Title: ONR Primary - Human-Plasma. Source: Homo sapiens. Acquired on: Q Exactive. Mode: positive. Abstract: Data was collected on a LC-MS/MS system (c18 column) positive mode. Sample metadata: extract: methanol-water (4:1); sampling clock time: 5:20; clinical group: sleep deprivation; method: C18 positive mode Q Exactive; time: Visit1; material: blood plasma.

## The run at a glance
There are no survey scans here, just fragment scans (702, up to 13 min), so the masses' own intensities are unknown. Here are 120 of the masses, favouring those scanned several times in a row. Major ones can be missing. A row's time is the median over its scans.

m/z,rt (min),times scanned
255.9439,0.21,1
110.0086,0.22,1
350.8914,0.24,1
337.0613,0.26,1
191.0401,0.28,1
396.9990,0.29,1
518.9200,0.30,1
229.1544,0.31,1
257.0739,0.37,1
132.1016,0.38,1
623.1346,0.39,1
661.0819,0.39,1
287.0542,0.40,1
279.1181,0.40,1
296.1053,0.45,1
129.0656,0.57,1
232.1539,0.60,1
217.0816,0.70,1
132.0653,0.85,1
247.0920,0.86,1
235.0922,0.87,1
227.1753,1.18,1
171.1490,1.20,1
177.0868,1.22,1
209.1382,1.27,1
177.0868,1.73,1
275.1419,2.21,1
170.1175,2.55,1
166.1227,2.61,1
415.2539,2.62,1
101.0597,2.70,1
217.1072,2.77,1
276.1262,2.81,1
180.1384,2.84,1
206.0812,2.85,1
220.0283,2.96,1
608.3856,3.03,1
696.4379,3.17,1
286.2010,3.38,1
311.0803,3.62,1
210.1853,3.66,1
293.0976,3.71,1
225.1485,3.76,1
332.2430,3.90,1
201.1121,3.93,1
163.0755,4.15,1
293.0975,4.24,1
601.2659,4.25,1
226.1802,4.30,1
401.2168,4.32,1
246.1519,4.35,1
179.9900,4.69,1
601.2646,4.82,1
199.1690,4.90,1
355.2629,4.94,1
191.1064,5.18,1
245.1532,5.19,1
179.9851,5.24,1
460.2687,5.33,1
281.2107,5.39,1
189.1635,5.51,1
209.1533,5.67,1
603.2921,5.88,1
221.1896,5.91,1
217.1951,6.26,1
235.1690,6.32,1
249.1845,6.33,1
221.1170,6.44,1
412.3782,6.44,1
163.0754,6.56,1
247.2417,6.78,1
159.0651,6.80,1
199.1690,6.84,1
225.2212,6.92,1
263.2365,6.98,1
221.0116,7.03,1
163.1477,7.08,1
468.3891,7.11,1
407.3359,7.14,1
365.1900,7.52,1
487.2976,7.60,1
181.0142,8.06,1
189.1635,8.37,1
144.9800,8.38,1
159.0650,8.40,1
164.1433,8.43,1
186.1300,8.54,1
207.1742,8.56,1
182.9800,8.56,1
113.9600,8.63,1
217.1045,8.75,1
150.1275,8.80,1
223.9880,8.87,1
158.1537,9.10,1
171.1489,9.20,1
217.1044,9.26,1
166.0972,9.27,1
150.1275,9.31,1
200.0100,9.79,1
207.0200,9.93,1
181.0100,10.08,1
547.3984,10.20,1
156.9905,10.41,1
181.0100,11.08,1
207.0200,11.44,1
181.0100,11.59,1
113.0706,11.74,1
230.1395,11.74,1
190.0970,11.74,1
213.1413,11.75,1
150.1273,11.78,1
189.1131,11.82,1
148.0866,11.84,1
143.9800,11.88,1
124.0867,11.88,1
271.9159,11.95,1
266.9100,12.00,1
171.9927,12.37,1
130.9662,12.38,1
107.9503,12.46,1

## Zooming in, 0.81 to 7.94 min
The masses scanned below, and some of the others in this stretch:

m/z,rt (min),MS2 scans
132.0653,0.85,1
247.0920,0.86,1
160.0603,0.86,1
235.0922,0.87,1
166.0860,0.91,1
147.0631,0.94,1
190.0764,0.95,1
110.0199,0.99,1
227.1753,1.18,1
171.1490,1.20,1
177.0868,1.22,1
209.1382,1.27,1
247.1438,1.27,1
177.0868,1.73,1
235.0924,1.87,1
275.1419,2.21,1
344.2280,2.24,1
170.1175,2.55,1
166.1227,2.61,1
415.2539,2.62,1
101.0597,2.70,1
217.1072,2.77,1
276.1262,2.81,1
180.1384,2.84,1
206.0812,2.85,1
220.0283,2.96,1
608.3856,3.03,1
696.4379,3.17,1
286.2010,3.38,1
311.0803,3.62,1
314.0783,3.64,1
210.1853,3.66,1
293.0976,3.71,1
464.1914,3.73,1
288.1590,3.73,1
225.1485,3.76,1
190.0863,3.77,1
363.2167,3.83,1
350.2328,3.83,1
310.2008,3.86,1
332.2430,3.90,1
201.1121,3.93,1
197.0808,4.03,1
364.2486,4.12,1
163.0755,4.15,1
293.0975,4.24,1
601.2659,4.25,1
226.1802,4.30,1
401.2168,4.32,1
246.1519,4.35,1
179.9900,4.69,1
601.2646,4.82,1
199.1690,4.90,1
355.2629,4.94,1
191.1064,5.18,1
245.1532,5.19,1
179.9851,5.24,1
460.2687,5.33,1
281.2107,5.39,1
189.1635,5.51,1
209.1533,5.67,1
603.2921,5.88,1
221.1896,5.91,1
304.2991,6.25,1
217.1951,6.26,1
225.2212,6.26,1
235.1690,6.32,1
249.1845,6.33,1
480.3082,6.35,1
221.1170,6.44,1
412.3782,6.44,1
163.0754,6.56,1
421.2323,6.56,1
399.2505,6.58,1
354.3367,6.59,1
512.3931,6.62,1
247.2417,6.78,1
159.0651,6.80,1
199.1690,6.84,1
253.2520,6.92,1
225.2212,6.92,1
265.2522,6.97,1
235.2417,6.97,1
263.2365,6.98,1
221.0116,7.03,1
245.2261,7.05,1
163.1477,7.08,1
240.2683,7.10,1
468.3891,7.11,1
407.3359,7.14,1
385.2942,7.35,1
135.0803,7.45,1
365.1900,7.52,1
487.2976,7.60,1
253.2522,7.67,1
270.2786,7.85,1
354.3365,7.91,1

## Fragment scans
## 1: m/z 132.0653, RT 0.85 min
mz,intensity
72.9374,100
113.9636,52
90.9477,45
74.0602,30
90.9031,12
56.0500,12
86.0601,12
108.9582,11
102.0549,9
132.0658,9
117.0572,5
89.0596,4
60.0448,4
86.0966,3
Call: Composition C5H10NO3+; not identified further. This scan alone may not settle the call. Some main peaks are unassigned, so the spectrum may be mixed.

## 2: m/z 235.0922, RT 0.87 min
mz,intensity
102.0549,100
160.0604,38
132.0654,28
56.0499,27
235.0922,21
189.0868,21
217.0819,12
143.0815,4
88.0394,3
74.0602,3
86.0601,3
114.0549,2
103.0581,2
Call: [M+H]+ of C8H14N2O6, probably Ethylenediaminetriacetic acid, O=C(O)CNCCN(CC(=O)O)CC(=O)O. Estimated probability 0.71. Class: Carboxylic acids and derivatives.
Peaks: m/z 56.0499 C3H6N+; m/z 102.0549 C4H8NO2+ (piece *CCNCC(=O)O); m/z 132.0654 C5H10NO3+; m/z 160.0604 C6H10NO4+ (piece *CCN(CC(=O)O)CC(=O)O); m/z 189.0868 C7H13N2O4+; m/z 217.0819 C8H13N2O5+; m/z 235.0922 precursor
Possible structures for C8H14N2O6 [M+H]+ (probability): 0.71 Ethylenediaminetriacetic acid, O=C(O)CNCCN(CC(=O)O)CC(=O)O; 0.29 not listed

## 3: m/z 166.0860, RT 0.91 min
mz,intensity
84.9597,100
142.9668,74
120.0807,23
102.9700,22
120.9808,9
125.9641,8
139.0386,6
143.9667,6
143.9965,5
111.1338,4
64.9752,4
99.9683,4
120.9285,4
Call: Composition C9H12NO2+; not identified further. Some main peaks are unassigned, so the spectrum may be mixed.

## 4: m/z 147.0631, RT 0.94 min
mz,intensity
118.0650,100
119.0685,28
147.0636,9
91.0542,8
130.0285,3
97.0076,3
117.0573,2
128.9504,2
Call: Not annotated.

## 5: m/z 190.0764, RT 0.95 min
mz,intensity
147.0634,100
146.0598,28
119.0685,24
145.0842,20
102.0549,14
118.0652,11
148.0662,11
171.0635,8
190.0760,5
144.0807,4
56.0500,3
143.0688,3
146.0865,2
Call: Reads as siloxane background ion. Estimated probability 0.95.

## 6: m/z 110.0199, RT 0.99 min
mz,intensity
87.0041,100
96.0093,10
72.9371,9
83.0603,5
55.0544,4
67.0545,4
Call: Reads as inorganic or metal-containing ion. This scan alone may not settle the call. Estimated probability 0.90.

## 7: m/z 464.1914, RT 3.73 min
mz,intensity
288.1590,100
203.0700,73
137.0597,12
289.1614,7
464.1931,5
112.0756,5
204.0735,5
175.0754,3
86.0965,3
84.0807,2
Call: Ion C23H30NO9+, likely [M+H]+ of C23H29NO9; structure open. Estimated probability 0.99. Class: Organooxygen compounds.
Peaks: m/z 112.0756 C6H10NO+; m/z 137.0597 C8H9O2+; m/z 203.0700 C12H11O3+; m/z 288.1590 C17H22NO3+; m/z 464.1931 precursor
Possible structures for C23H29NO9 [M+H]+ (probability): 0.21 COc1cc(C=CC=CC(=O)N2CCCCC2)ccc1OC1OC(C(=O)O)C(O)C(O)C1O (in silico); 0.03 COc1ccc(C=CC=CC(=O)N2CCCCC2)cc1OC1OC(C(=O)O)C(O)C(O)C1O (in silico); 0.76 not listed

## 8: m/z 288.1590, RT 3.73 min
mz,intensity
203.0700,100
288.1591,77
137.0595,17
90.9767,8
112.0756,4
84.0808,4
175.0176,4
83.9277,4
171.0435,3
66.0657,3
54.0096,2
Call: Composition C17H22NO3+; not identified further. Estimated probability 0.99.
Peaks: m/z 112.0756 C6H10NO+; m/z 137.0595 C8H9O2+; m/z 203.0700 C12H11O3+; m/z 288.1591 precursor

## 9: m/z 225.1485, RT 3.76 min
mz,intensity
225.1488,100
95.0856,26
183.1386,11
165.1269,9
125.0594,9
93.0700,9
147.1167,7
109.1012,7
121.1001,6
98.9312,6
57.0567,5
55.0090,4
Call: Composition C13H21O3+; not identified further. Estimated probability 0.98.
Peaks: m/z 93.0700 C7H9+; m/z 95.0856 C7H11+; m/z 109.1012 C8H13+; m/z 125.0594 C7H9O2+; m/z 147.1167 C11H15+; m/z 165.1269 C11H17O+; m/z 183.1386 C11H19O2+; m/z 225.1488 precursor
Possible structures for C13H20O3 [M+H]+ (probability): 0.16 CC(=O)OC=CC12OC1(C)CCCC2(C)C; 0.04 CC(=O)OCC1C(=O)C2(C)CCC1C2(C)C; 0.03 CC(=O)OCC1OC12C1CCC(C1)C2(C)C; 0.77 not listed

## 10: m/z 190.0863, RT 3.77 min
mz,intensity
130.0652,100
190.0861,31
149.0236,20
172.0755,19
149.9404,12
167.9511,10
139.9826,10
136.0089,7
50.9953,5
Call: Ion C11H12NO2+, likely [M+H]+ of C11H11NO2; structure open. Estimated probability 0.99. Class: Indoles and derivatives.
Peaks: m/z 130.0652 C9H8N+; m/z 172.0755 C11H10NO+; m/z 190.0861 precursor
Possible structures for C11H11NO2 [M+H]+ (probability): 0.49 Indole-3-propionic acid, O=C(O)CCc1c[nH]c2ccccc12; 0.51 not listed

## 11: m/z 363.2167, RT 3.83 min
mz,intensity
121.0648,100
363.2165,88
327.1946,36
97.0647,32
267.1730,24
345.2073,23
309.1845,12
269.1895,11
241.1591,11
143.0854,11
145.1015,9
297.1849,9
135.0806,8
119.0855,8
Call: [M+H]+ of C21H30O5. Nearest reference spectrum Hydrocortisone, CC12CCC(=O)C=C1CCC1C2C(O)CC2(C)C1CCC2(O)C(=O)CO; the fit is partial, so an isomer is as likely. (Lipids and lipid-like molecules / Steroids and steroid derivatives).
Peaks: m/z 97.0647 C6H9O+; m/z 119.0855 C9H11+; m/z 121.0648 C8H9O+; m/z 135.0806 C9H11O+; m/z 143.0854 C11H11+; m/z 145.1015 C11H13+; m/z 241.1591 C17H21O+; m/z 269.1895 C19H25O+; m/z 297.1849 C20H25O2+; m/z 309.1845 C21H25O2+; m/z 327.1946 C21H27O3+; m/z 363.2165 precursor

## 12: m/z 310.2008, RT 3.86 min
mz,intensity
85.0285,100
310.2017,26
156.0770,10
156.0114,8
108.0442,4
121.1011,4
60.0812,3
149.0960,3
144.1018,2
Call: Composition C17H28NO4+; not identified further. Estimated probability 0.94. Class: Fatty Acyls.
Peaks: m/z 85.0285 C4H5O2+; m/z 108.0442 C6H6NO+; m/z 310.2017 precursor

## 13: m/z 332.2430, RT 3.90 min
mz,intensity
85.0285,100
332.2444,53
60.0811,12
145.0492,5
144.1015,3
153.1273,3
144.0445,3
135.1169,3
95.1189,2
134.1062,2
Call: Level 3: CAR 10:0;O | C17H33NO5 | [M+H]+.
Peaks: m/z 60.0811 C3H10N+; m/z 85.0285 C4H5O2+; m/z 145.0492 C6H9O4+; m/z 332.2444 precursor

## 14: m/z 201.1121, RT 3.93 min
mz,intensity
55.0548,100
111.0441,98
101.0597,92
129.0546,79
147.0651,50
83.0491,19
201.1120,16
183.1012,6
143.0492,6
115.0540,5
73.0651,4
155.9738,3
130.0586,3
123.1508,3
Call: Composition C10H17O4+; not identified further. Estimated probability 1.00.
Peaks: m/z 55.0548 C4H7+; m/z 73.0651 C4H9O+; m/z 83.0491 C5H7O+; m/z 101.0597 C5H9O2+; m/z 111.0441 C6H7O2+; m/z 115.0540 C9H7+; m/z 129.0546 C6H9O3+; m/z 147.0651 C6H11O4+; m/z 183.1012 C10H15O3+; m/z 201.1120 precursor

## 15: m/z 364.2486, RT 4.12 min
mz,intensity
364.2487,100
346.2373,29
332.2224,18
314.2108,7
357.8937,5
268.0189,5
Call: Ion C21H34NO4+, likely [M+H]+ of C21H33NO4; structure open. Estimated probability 0.97. Class: Prenol lipids.
Peaks: m/z 314.2108 C20H28NO2+; m/z 332.2224 C20H30NO3+; m/z 346.2373 C21H32NO3+; m/z 364.2487 precursor
Possible structures for C21H33NO4 [M+H]+ (probability): 0.06 CCN1CC2CCC(OC)C34C2CC(C13)C1(O)CC(O)C2CC4C1C2O (in silico); 0.05 COC1CC2(O)C3CC4C5(C)CCC(O)C4(C4CC1C(O)C42)C3N(C)C5 (in silico); 0.89 not listed

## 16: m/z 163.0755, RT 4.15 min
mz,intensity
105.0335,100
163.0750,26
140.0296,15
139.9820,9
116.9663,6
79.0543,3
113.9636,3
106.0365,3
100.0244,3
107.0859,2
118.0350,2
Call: Composition C10H11O2+; not identified further. Estimated probability 0.94.
Peaks: m/z 105.0335 C7H5O+; m/z 163.0750 precursor
Possible structures (probability): 0.05 3-hydroxypropyl benzoate, O=C(OCCCO)c1ccccc1 as [M+H-H2O]+; 0.05 Benzoylacetone, CC(=O)CC(=O)c1ccccc1 as [M+H]+; 0.04 Allyl benzoate, C=CCOC(=O)c1ccccc1 as [M+H]+; 0.86 not listed

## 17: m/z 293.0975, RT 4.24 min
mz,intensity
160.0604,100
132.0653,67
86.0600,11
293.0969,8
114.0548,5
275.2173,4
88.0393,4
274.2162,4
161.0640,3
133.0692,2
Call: Putatively EDTA (C10H16N2O8, [M+H]+): O=C(O)CN(CCN(CC(=O)O)CC(=O)O)CC(=O)O. Compound class: Organic acids and derivatives > Carboxylic acids and derivatives.
Peaks: m/z 86.0600 C4H8NO+; m/z 88.0393 C3H6NO2+; m/z 114.0548 C5H8NO2+; m/z 132.0653 C5H10NO3+; m/z 160.0604 C6H10NO4+ (piece *CCN(CC(=O)O)CC(=O)O); m/z 293.0969 precursor

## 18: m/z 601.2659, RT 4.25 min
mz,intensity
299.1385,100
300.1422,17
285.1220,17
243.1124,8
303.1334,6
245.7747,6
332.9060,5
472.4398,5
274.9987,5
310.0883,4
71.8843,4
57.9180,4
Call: Ion C33H37N4O7+, likely [M+H]+ of C33H36N4O7; structure open. Estimated probability 0.92. Class: Tetrapyrroles and derivatives.
Peaks: m/z 243.1124 C14H15N2O2+; m/z 285.1220 C16H17N2O3+; m/z 299.1385 C17H19N2O3+; m/z 303.1334 C16H19N2O4+

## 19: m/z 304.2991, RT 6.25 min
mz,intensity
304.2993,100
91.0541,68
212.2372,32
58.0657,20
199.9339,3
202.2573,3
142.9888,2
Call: [M]+ of C21H38N: Benzododecinium, CCCCCCCCCCCC[N+](C)(C)Cc1ccccc1, or an isomer much like it. Estimated probability 0.97. Class: Benzene and substituted derivatives.
Peaks: m/z 58.0657 C3H8N+; m/z 91.0541 C7H7+; m/z 212.2372 C14H30N+; m/z 304.2993 precursor

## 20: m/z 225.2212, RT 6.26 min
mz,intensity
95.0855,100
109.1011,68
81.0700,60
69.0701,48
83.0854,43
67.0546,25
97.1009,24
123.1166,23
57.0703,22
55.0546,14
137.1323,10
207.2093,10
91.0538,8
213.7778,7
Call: Composition C15H29O+; not identified further. Estimated probability 1.00.
Peaks: m/z 55.0546 C4H7+; m/z 57.0703 C4H9+; m/z 67.0546 C5H7+; m/z 69.0701 C5H9+; m/z 81.0700 C6H9+; m/z 83.0854 C6H11+; m/z 95.0855 C7H11+; m/z 97.1009 C7H13+; m/z 109.1011 C8H13+; m/z 123.1166 C9H15+; m/z 137.1323 C10H17+

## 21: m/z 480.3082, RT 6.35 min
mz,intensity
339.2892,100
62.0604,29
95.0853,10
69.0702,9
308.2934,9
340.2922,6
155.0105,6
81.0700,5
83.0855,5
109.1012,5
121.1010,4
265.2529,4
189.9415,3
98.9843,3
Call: LPE 18:1, C23H46NO7P, [M+H]+; lysophosphatidylethanolamine by its class-specific fragments. The chain is known only by its carbons and double bonds.
Peaks: m/z 62.0604 C2H8NO+; m/z 69.0702 C5H9+; m/z 81.0700 C6H9+; m/z 83.0855 C6H11+; m/z 95.0853 C7H11+; m/z 109.1012 C8H13+; m/z 121.1010 C9H13+; m/z 155.0105 C3H8O5P+; m/z 308.2934 C20H38NO+; m/z 339.2892 C21H39O3+

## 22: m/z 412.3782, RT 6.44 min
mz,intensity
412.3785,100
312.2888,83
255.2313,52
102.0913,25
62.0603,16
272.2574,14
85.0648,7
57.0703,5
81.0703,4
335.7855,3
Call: Ion C25H50NO3+, likely [M+H]+ of C25H49NO3; structure open. Estimated probability 0.89. Class: Fatty Acyls.
Peaks: m/z 57.0703 C4H9+; m/z 62.0603 C2H8NO+; m/z 81.0703 C6H9+; m/z 85.0648 C5H9O+; m/z 102.0913 C5H12NO+; m/z 255.2313 C16H31O2+; m/z 272.2574 C16H34NO2+; m/z 312.2888 C19H38NO2+; m/z 412.3785 precursor
Possible structures for C25H49NO3 [M+H]+ (probability): 0.18 CCCCCCCCCCCCCC(=O)OCCN1C(C)(C)CC(O)CC1(C)C (in silico); 0.82 not listed

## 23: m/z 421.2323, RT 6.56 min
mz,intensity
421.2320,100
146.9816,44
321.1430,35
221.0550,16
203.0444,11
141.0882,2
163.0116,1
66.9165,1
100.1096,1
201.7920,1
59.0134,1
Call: Ion C18H39NaO7P+, likely [M+Na]+ of C18H39O7P; structure open. Estimated probability 1.00. Class: Organic phosphoric acids and derivatives.
Peaks: m/z 141.0882 C6H14NaO2+; m/z 146.9816 C2H5NaO4P+; m/z 203.0444 C6H13NaO4P+; m/z 221.0550 C6H15NaO5P+; m/z 321.1430 C12H27NaO6P+; m/z 421.2320 precursor
Possible structures for C18H39O7P [M+Na]+ (probability): 0.17 Tri(butoxyethyl)phosphate, CCCCOCCOP(=O)(OCCOCCCC)OCCOCCCC; 0.83 not listed

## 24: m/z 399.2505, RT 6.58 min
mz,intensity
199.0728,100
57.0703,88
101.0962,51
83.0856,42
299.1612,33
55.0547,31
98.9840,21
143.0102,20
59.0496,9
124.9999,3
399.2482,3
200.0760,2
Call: Elutes with scan 23, and the two masses fit one molecule, C18H39O7P, as [M+Na]+ there and [M+H]+ here. [M+H]+ of C18H39O7P: Tri(butoxyethyl)phosphate, CCCCOCCOP(=O)(OCCOCCCC)OCCOCCCC. Estimated probability 0.97. Class: Organic phosphoric acids and derivatives.
Peaks: m/z 55.0547 C4H7+; m/z 57.0703 C4H9+ (piece *CCCC); m/z 59.0496 C3H7O+; m/z 83.0856 C6H11+; m/z 98.9840 H4O4P+; m/z 101.0962 C6H13O+ (piece *CCOCCCC); m/z 143.0102 C2H8O5P+; m/z 199.0728 C6H16O5P+; m/z 299.1612 C12H28O6P+ (piece *OP(=O)(OCCOCCCC)OCCOCCCC); m/z 399.2482 precursor
Possible structures for C18H39O7P [M+H]+ (probability): 0.97 Tri(butoxyethyl)phosphate, CCCCOCCOP(=O)(OCCOCCCC)OCCOCCCC; 0.03 not listed

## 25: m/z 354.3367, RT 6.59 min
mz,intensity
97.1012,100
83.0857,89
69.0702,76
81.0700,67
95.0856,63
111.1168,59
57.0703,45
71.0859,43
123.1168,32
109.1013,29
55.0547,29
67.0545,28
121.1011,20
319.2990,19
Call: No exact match. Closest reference: FA 22:1 amide ([M+H]+ 338.3417), shifted by +15.9949 (+O). Formula C22H43NO2, [M+H]+. Probably an extra oxygen (hydroxylated or oxidized form); the site is not known. The formula is firmer than the structure.
Peaks: m/z 55.0547 C4H7+; m/z 57.0703 C4H9+; m/z 67.0545 C5H7+; m/z 69.0702 C5H9+; m/z 71.0859 C5H11+; m/z 81.0700 C6H9+; m/z 83.0857 C6H11+; m/z 95.0856 C7H11+; m/z 97.1012 C7H13+; m/z 109.1013 C8H13+; m/z 111.1168 C8H15+; m/z 121.1011 C9H13+; m/z 123.1168 C9H15+; m/z 319.2990 C22H39O+

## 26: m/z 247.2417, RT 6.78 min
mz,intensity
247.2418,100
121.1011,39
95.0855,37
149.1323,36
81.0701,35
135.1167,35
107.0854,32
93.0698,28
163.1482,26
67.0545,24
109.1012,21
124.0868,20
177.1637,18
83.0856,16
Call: Composition C18H31+; not identified further. Estimated probability 1.00.
Peaks: m/z 67.0545 C5H7+; m/z 81.0701 C6H9+; m/z 83.0856 C6H11+; m/z 93.0698 C7H9+; m/z 95.0855 C7H11+; m/z 107.0854 C8H11+; m/z 109.1012 C8H13+; m/z 121.1011 C9H13+; m/z 135.1167 C10H15+; m/z 149.1323 C11H17+; m/z 163.1482 C12H19+; m/z 177.1637 C13H21+; m/z 247.2418 precursor

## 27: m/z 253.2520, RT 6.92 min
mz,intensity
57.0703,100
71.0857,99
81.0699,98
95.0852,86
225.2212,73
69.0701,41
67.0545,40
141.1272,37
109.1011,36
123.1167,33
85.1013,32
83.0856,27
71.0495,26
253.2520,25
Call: Composition C17H33O+; not identified further. Estimated probability 0.98.
Peaks: m/z 57.0703 C4H9+; m/z 67.0545 C5H7+; m/z 69.0701 C5H9+; m/z 71.0495 C4H7O+; m/z 71.0857 C5H11+; m/z 81.0699 C6H9+; m/z 83.0856 C6H11+; m/z 85.1013 C6H13+; m/z 95.0852 C7H11+; m/z 109.1011 C8H13+; m/z 123.1167 C9H15+; m/z 141.1272 C9H17O+; m/z 225.2212 C15H29O+; m/z 253.2520 precursor
Possible structures for C17H34O2 [M+H-H2O]+ (probability): 0.17 4-hydroxyheptadecan-6-one, CCCCCCCCCCCC(=O)CC(O)CCC; 0.03 FA 17:0, CCCCCCCCCCCCCCCCC(=O)O; 0.03 1-hydroxyheptadecan-4-one, CCCCCCCCCCCCCC(=O)CCCO; 0.77 not listed

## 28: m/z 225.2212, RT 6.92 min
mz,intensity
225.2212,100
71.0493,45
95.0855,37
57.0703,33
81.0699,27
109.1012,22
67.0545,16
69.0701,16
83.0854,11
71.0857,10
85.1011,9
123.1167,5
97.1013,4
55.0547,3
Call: Composition C15H29O+; not identified further. Estimated probability 1.00.
Peaks: m/z 55.0547 C4H7+; m/z 57.0703 C4H9+; m/z 67.0545 C5H7+; m/z 69.0701 C5H9+; m/z 71.0493 C4H7O+; m/z 71.0857 C5H11+; m/z 81.0699 C6H9+; m/z 83.0854 C6H11+; m/z 85.1011 C6H13+; m/z 95.0855 C7H11+; m/z 97.1013 C7H13+; m/z 109.1012 C8H13+; m/z 123.1167 C9H15+; m/z 225.2212 precursor

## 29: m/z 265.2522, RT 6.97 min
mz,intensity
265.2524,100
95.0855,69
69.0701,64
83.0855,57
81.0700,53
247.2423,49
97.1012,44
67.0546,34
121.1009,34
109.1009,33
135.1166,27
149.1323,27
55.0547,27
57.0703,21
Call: FA 18:1, C18H34O2, [M+H-H2O]+ (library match). Double-bond position and branching are not determined. (fatty acid).
Peaks: m/z 55.0547 C4H7+; m/z 57.0703 C4H9+; m/z 67.0546 C5H7+; m/z 69.0701 C5H9+; m/z 81.0700 C6H9+; m/z 83.0855 C6H11+; m/z 95.0855 C7H11+; m/z 97.1012 C7H13+; m/z 109.1009 C8H13+; m/z 121.1009 C9H13+; m/z 135.1166 C10H15+; m/z 149.1323 C11H17+; m/z 247.2423 C18H31+; m/z 265.2524 precursor

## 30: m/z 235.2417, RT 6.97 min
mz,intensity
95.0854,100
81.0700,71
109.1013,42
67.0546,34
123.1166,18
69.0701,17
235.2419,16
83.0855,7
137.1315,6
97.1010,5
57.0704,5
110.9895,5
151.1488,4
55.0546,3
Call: Composition C17H31+; not identified further. Estimated probability 1.00.
Peaks: m/z 57.0704 C4H9+; m/z 67.0546 C5H7+; m/z 69.0701 C5H9+; m/z 81.0700 C6H9+; m/z 83.0855 C6H11+; m/z 95.0854 C7H11+; m/z 97.1010 C7H13+; m/z 109.1013 C8H13+; m/z 123.1166 C9H15+; m/z 137.1315 C10H17+; m/z 151.1488 C11H19+; m/z 235.2419 precursor
Possible structures (probability): 0.14 heptadeca-8,10-dien-7-ol, CCCCCCC=CC=CC(O)CCCCCC as [M+H-H2O]+; 0.14 heptadeca-9,11-dien-8-ol, CCCCCC=CC=CC(O)CCCCCCC as [M+H-H2O]+; 0.13 heptadeca-7,9-dien-6-ol, CCCCCCCC=CC=CC(O)CCCCC as [M+H-H2O]+; 0.08 3Z,6Z,9Z-Heptadecatriene, CCC=CCC=CCC=CCCCCCCC as [M+H]+; 0.51 not listed

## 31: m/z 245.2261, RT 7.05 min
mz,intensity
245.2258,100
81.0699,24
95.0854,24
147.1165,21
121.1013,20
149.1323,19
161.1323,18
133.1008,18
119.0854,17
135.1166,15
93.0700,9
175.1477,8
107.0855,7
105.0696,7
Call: Composition C18H29+; not identified further. Estimated probability 1.00.
Peaks: m/z 81.0699 C6H9+; m/z 93.0700 C7H9+; m/z 95.0854 C7H11+; m/z 105.0696 C8H9+; m/z 107.0855 C8H11+; m/z 119.0854 C9H11+; m/z 121.1013 C9H13+; m/z 133.1008 C10H13+; m/z 135.1166 C10H15+; m/z 147.1165 C11H15+; m/z 149.1323 C11H17+; m/z 161.1323 C12H17+; m/z 175.1477 C13H19+; m/z 245.2258 precursor

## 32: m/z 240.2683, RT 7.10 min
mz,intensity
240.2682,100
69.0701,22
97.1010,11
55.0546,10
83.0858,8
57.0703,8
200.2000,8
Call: Composition C16H34N+; not identified further. Estimated probability 1.00.
Peaks: m/z 55.0546 C4H7+; m/z 57.0703 C4H9+; m/z 69.0701 C5H9+; m/z 83.0858 C6H11+; m/z 97.1010 C7H13+; m/z 240.2682 precursor

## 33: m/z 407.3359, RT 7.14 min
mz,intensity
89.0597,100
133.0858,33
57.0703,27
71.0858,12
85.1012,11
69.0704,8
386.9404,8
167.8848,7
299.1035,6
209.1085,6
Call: Level 3: C22H46O6 | [M+H]+ | Laureth-5 or isomer | CCCCCCCCCCCCOCCOCCOCCOCCOCCO Chain, branch and double-bond positions are not determined. Class: Organic oxygen compounds / Organooxygen compounds.
Peaks: m/z 57.0703 C4H9+; m/z 69.0704 C5H9+; m/z 71.0858 C5H11+; m/z 85.1012 C6H13+

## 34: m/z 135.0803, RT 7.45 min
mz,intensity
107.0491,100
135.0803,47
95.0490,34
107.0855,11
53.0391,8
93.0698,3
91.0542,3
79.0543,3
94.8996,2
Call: Composition C9H11O+; not identified further. Estimated probability 1.00. Class: Phenol ethers.
Peaks: m/z 53.0391 C4H5+; m/z 95.0490 C6H7O+; m/z 107.0491 C7H7O+; m/z 107.0855 C8H11+; m/z 135.0803 precursor

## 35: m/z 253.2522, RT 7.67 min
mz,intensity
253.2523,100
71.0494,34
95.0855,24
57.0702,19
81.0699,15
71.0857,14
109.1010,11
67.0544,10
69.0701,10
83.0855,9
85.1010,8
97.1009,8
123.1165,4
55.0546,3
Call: Composition C17H33O+; not identified further. Estimated probability 1.00.
Peaks: m/z 55.0546 C4H7+; m/z 57.0702 C4H9+; m/z 67.0544 C5H7+; m/z 69.0701 C5H9+; m/z 71.0494 C4H7O+; m/z 71.0857 C5H11+; m/z 81.0699 C6H9+; m/z 83.0855 C6H11+; m/z 85.1010 C6H13+; m/z 95.0855 C7H11+; m/z 97.1009 C7H13+; m/z 109.1010 C8H13+; m/z 123.1165 C9H15+; m/z 253.2523 precursor

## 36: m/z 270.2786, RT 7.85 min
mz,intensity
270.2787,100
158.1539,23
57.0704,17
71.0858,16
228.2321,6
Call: Ion C17H36NO+, likely [M+H]+ of C17H35NO; structure open. Estimated probability 0.97.
Peaks: m/z 57.0704 C4H9+; m/z 71.0858 C5H11+; m/z 158.1539 C9H20NO+; m/z 228.2321 C14H30NO+; m/z 270.2787 precursor
Possible structures for C17H35NO [M+H]+ (probability): 0.28 N,N-bis(2-ethylhexyl)formamide, CCCCC(CC)CN(C=O)CC(CC)CCCC; 0.06 N,N-dioctylformamide, CCCCCCCCN(C=O)CCCCCCCC; 0.04 N-octylnonanamide, CCCCCCCCNC(=O)CCCCCCCC; 0.62 not listed

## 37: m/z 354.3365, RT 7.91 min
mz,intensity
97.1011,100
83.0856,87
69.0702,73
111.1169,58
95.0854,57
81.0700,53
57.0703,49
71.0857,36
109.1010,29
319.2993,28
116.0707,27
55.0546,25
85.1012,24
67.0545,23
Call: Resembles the [M+H]+ spectrum of FA 22:1 amide (m/z 338.3417); the precursor differs by +O. Formula C22H43NO2, [M+H]+. The scaffold is a hypothesis.
Peaks: m/z 55.0546 C4H7+; m/z 57.0703 C4H9+; m/z 67.0545 C5H7+; m/z 69.0702 C5H9+; m/z 71.0857 C5H11+; m/z 81.0700 C6H9+; m/z 83.0856 C6H11+; m/z 85.1012 C6H13+; m/z 95.0854 C7H11+; m/z 97.1011 C7H13+; m/z 109.1010 C8H13+; m/z 111.1169 C8H15+; m/z 116.0707 C5H10NO2+; m/z 319.2993 C22H39O+

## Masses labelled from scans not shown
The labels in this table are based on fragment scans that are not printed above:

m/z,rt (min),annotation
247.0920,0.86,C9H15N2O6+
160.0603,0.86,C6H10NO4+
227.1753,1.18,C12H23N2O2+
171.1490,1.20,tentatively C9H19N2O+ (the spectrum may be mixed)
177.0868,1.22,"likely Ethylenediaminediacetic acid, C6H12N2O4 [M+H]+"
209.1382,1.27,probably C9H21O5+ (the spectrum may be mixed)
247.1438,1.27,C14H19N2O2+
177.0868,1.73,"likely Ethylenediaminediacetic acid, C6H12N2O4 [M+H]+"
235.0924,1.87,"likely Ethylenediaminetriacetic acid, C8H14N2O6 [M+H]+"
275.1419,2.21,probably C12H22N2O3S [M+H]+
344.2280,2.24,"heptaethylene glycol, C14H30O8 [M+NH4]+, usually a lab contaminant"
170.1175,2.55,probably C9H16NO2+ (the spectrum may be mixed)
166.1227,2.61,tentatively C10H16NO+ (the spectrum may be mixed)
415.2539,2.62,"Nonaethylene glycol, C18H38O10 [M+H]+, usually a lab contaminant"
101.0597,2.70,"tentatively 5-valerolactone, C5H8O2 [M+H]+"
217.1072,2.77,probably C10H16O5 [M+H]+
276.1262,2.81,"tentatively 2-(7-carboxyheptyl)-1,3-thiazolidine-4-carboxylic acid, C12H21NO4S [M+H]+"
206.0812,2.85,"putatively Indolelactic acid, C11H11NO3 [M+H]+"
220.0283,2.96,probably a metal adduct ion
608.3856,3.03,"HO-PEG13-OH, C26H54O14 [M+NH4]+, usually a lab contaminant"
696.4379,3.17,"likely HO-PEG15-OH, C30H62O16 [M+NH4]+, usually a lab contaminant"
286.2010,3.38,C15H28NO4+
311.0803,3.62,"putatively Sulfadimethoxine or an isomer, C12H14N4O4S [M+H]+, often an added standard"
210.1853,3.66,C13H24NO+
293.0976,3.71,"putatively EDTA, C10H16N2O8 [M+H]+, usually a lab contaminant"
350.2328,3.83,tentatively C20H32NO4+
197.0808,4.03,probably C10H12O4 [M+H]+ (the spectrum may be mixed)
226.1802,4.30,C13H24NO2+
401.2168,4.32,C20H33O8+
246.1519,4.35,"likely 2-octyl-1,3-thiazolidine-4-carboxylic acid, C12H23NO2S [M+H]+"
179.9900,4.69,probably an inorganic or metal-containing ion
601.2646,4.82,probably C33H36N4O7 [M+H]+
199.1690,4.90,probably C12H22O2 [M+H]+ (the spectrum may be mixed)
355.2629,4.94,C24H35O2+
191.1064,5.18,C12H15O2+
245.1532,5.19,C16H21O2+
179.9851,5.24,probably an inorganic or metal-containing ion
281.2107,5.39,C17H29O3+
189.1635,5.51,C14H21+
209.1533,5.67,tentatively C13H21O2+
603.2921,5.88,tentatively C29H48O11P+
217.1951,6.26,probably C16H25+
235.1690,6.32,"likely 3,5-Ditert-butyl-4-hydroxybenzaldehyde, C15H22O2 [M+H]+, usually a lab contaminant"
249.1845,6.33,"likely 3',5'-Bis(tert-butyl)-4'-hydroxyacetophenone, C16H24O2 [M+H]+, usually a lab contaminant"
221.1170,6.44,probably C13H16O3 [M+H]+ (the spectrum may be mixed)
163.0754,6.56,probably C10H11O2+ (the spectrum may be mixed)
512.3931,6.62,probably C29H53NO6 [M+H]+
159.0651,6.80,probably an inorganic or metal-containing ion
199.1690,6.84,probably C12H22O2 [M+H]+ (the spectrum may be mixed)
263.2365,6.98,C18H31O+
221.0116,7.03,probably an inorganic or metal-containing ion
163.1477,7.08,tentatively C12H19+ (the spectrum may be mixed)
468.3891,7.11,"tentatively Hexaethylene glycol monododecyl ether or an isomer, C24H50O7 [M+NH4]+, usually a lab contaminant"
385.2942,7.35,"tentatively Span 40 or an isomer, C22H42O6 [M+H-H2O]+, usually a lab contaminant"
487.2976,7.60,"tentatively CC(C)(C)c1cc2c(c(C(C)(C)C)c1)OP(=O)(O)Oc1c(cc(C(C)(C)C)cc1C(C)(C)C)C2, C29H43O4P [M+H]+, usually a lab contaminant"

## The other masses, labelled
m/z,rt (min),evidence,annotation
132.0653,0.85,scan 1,probably C5H10NO3+ (the spectrum may be mixed)
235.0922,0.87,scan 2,"likely Ethylenediaminetriacetic acid, C8H14N2O6 [M+H]+"
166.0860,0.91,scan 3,probably C9H12NO2+ (the spectrum may be mixed)
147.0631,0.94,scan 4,unknown
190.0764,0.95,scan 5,probably a siloxane background ion
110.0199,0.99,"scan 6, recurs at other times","probably an inorganic or metal-containing ion (perhaps background, or a peak's tail)"
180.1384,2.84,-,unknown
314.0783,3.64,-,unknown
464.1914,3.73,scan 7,probably C23H29NO9 [M+H]+
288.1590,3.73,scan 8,C17H22NO3+
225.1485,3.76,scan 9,C13H21O3+
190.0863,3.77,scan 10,probably C11H11NO2 [M+H]+
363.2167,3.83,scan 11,"tentatively Hydrocortisone or an isomer, C21H30O5 [M+H]+"
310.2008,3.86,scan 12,C17H28NO4+
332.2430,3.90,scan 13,"CAR 10:0;O, C17H33NO5 [M+H]+"
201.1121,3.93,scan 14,C10H17O4+
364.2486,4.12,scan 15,probably C21H33NO4 [M+H]+
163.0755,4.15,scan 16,C10H11O2+
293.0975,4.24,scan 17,"putatively EDTA, C10H16N2O8 [M+H]+, usually a lab contaminant"
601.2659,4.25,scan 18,probably C33H36N4O7 [M+H]+
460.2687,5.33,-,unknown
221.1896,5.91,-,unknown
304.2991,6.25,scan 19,"Benzododecinium or an isomer, C21H38N [M]+, usually a lab contaminant"
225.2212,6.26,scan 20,C15H29O+
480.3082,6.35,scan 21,"LPE 18:1, C23H46NO7P [M+H]+"
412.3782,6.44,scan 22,probably C25H49NO3 [M+H]+
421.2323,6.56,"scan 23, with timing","probably [M+Na]+ of the molecule that gives 399.2505 (Tri(butoxyethyl)phosphate), usually a lab contaminant"
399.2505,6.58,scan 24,"Tri(butoxyethyl)phosphate, C18H39O7P [M+H]+, usually a lab contaminant"
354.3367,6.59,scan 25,probably C22H43NO2 [M+H]+
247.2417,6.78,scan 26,C18H31+
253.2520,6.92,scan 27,C17H33O+
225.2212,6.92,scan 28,C15H29O+
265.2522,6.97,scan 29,"putatively FA 18:1, C18H34O2 [M+H-H2O]+"
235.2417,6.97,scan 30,C17H31+
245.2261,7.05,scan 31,C18H29+
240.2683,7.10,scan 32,C16H34N+
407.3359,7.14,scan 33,"tentatively Laureth-5 or an isomer, C22H46O6 [M+H]+, usually a lab contaminant"
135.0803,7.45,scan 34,C9H11O+
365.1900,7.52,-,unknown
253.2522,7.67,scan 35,C17H33O+
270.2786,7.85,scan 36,probably C17H35NO [M+H]+
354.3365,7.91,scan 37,probably C22H43NO2 [M+H]+

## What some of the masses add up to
- At 6.58 min, 2 masses probably come from one molecule, Tri(butoxyethyl)phosphate (C18H39O7P), usually a lab contaminant: 399.2505 [M+H]+ and 421.2323 [M+Na]+.